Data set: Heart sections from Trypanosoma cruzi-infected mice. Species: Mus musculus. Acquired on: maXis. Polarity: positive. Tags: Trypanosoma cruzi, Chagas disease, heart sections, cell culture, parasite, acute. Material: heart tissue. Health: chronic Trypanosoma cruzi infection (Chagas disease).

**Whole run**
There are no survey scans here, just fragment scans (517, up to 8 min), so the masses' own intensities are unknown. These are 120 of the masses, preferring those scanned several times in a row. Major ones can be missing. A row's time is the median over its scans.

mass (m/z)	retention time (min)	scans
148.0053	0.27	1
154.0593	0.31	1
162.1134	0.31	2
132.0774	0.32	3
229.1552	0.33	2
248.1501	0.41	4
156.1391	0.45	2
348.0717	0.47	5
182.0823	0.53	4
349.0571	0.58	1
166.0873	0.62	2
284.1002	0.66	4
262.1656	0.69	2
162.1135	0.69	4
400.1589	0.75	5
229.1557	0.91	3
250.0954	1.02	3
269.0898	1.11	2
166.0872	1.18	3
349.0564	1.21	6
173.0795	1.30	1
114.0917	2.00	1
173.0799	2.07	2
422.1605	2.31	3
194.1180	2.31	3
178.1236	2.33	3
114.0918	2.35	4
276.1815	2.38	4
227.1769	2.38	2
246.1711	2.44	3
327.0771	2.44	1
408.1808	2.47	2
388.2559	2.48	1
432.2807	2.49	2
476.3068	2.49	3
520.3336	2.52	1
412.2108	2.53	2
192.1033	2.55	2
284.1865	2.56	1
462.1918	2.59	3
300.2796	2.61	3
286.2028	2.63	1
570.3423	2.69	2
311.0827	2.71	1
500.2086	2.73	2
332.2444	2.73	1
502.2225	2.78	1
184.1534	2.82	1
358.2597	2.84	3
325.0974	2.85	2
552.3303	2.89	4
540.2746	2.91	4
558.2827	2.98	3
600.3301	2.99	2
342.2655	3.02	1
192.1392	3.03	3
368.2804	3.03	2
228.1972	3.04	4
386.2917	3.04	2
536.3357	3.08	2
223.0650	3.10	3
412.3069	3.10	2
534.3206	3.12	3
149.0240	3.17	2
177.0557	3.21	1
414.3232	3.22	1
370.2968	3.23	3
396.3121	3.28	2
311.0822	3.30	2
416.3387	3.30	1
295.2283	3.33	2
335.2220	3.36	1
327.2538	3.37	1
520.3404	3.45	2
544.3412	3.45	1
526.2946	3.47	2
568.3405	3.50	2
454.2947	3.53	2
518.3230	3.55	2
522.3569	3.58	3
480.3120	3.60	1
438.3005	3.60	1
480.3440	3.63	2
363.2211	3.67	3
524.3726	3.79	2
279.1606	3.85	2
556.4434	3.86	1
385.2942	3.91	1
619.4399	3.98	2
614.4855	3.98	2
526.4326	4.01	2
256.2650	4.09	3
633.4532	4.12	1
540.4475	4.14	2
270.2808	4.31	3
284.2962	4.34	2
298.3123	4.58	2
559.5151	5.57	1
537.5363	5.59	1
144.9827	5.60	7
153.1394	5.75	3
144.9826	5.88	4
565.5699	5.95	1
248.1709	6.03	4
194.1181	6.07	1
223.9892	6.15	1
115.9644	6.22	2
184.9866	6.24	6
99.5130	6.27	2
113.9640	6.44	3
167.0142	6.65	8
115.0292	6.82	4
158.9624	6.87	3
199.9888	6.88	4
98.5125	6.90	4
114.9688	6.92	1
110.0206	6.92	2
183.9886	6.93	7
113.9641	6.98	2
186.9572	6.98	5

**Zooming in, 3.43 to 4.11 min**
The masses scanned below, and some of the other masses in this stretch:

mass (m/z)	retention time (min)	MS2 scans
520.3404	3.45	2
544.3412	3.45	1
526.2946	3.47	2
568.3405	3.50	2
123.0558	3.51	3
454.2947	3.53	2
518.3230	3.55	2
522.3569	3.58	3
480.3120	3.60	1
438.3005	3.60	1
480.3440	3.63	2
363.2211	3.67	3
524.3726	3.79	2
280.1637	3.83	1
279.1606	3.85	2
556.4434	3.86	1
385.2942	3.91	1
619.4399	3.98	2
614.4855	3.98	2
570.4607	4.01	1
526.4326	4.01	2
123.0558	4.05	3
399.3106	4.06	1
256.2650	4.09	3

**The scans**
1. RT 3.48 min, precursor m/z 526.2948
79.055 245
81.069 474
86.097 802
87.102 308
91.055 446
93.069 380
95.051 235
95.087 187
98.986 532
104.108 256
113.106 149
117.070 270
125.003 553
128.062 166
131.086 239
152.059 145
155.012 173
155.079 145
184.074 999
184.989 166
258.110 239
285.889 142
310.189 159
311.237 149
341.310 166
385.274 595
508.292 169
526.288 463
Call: The ion is C27H45NO7P+. A better scan would help confirm this. (p = 0.95).
Fragment ions: 79.055 C6H7+ | 81.069 C6H9+ | 86.097 C5H12N+ | 91.055 C7H7+ | 93.069 C7H9+ | 95.087 C7H11+ | 98.986 H4O4P+ | 104.108 C5H14NO+ | 117.070 C9H9+ | 131.086 C10H11+ | 184.074 C5H15NO4P+ | 258.110 C8H21NO6P+ | 385.274 C25H37O3+ | 526.288 C27H45NO7P+ (precursor)

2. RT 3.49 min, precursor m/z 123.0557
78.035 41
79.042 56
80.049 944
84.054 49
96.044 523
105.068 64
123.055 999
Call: Likely Nicotinamide, NC(=O)c1cccnc1 (C6H6N2O, [M+H]+). (p = 0.88). Likely class: Pyridines and derivatives.
Structure candidates for C6H6N2O [M+H]+, most likely first: 0.88 Nicotinamide, NC(=O)c1cccnc1 | 0.12 other
Fragment ions: 78.035 C5H4N+ | 80.049 C5H6N+ | 96.044 C5H6NO+ | 123.055 C6H7N2O+ (precursor)

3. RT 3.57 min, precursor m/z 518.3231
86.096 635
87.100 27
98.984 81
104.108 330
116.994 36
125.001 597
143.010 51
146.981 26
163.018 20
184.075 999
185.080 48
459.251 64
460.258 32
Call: Best ion formula, uncertain: C24H50NNaO7P+. A better scan would help confirm this. (p = 0.68).
Fragment ions: 86.096 C5H12N+ | 104.108 C5H14NO+ | 459.251 C21H41NaO7P+

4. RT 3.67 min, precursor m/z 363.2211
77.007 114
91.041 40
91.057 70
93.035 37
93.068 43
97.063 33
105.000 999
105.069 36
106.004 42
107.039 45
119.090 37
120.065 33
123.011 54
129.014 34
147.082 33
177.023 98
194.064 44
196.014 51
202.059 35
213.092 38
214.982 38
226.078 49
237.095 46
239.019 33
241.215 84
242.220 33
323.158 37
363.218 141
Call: Likely formula C18H34O5S ([M+H]+, ion C18H35O5S+). (p = 0.79). Likely class: Carboxylic acids and derivatives. A better scan would help confirm this.
Fragment ions: 77.007 C2H5OS+ | 91.057 C4H11S+ | 105.000 C3H5O2S+ | 123.011 C3H7O3S+ | 177.023 C6H9O4S+ | 241.215 C15H29O2+ | 363.218 C18H35O5S+ (precursor)

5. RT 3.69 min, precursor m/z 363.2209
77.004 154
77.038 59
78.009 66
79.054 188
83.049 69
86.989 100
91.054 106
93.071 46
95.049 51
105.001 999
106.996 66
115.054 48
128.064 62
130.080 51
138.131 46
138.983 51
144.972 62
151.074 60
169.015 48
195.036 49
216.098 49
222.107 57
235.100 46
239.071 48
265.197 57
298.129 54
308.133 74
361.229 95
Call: Likely formula C18H34O5S ([M+H]+, ion C18H35O5S+). (p = 0.78). Likely class: Carboxylic acids and derivatives. A better scan would help confirm this.
Fragment ions: 77.038 C6H5+ | 79.054 C6H7+ | 83.049 C5H7O+ | 86.989 C3H3OS+ | 91.054 C7H7+ | 93.071 C7H9+ | 95.049 C6H7O+ | 105.001 C3H5O2S+ | 115.054 C9H7+ | 235.100 C10H19O4S+ | 265.197 C17H29S+

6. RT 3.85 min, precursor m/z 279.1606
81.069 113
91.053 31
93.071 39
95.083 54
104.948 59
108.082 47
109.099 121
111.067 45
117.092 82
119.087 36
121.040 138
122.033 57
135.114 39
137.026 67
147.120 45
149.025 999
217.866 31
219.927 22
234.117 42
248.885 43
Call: Likely formula C16H22O4 ([M+H]+, ion C16H23O4+). (p = 0.85). Likely class: Benzene and substituted derivatives.
Structure candidates for C16H22O4 [M+H]+, most likely first: 0.09 Dibutyl phthalate, CCCCOC(=O)c1ccccc1C(=O)OCCCC | 0.03 Diisobutyl phthalate, CC(C)COC(=O)c1ccccc1C(=O)OCC(C)C | 0.88 other
Fragment ions: 81.069 C6H9+ | 117.092 C6H13O2+ | 149.025 C8H5O3+

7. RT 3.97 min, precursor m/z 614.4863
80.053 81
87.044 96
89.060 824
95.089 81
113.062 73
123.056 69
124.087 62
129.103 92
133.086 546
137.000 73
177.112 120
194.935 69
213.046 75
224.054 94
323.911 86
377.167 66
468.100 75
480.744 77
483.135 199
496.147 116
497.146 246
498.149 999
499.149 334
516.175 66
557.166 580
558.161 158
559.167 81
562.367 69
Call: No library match. No formula scored well. By mass alone: 89.060 C4H9O2+, 87.044 C4H7O2+. Commonly read as 89.060 (polyethylene glycol unit), though other structures fit.

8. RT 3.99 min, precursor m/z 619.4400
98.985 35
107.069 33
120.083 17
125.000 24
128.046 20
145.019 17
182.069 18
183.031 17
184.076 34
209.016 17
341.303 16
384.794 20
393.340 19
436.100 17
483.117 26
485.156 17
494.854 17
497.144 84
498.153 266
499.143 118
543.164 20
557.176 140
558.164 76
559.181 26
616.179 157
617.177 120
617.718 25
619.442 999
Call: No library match. No formula scored well. By mass alone: 107.069 C4H11O3+.

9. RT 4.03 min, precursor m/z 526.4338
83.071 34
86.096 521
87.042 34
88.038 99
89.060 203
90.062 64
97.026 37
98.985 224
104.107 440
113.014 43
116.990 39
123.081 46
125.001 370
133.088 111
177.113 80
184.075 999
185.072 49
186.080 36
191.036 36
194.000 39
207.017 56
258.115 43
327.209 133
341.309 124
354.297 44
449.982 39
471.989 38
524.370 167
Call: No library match. No formula scored well. By mass alone: 104.107 C5H14NO+, 89.060 C4H9O2+, 86.096 C5H12N+. Commonly read as 104.107 (choline), 89.060 (polyethylene glycol unit), though other structures fit.

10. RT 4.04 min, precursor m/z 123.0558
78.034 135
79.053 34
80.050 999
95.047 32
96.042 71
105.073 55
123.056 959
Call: Likely Nicotinamide, NC(=O)c1cccnc1 (C6H6N2O, [M+H]+). (p = 0.88). Likely class: Pyridines and derivatives.
Structure candidates for C6H6N2O [M+H]+, most likely first: 0.88 Nicotinamide, NC(=O)c1cccnc1 | 0.12 other
Fragment ions: 78.034 C5H4N+ | 80.050 C5H6N+ | 123.056 C6H7N2O+ (precursor)

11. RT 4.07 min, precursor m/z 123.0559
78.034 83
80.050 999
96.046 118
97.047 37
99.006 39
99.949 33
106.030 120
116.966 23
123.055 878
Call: The ion is C6H7N2O+. (p = 0.95). Likely class: Pyridines and derivatives. A better scan would help confirm this.
Fragment ions: 78.034 C5H4N+ | 80.050 C5H6N+ | 96.046 C5H6NO+ | 106.030 C6H4NO+ | 123.055 C6H7N2O+ (precursor)

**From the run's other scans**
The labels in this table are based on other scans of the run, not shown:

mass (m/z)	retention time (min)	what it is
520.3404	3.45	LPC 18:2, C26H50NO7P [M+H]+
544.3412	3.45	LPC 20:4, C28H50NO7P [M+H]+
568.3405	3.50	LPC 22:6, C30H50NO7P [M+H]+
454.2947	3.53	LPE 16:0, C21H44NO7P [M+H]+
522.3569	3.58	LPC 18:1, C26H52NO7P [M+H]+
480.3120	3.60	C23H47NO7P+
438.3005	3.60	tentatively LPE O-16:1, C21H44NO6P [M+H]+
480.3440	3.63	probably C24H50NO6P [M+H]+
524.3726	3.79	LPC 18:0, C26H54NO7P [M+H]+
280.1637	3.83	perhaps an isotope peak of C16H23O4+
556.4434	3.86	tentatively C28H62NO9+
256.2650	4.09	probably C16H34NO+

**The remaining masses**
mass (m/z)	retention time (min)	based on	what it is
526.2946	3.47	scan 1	probably C27H45NO7P+
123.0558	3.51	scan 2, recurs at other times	likely Nicotinamide, C6H6N2O [M+H]+ (perhaps background, or a peak's tail)
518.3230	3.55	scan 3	tentatively C24H50NNaO7P+
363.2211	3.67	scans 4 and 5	probably C18H34O5S [M+H]+
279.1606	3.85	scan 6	probably C16H22O4 [M+H]+
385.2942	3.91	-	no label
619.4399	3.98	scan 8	no label
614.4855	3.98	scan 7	no label
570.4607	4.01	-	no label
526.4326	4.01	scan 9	no label
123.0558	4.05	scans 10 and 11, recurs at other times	likely Nicotinamide, C6H6N2O [M+H]+ (perhaps background, or a peak's tail)
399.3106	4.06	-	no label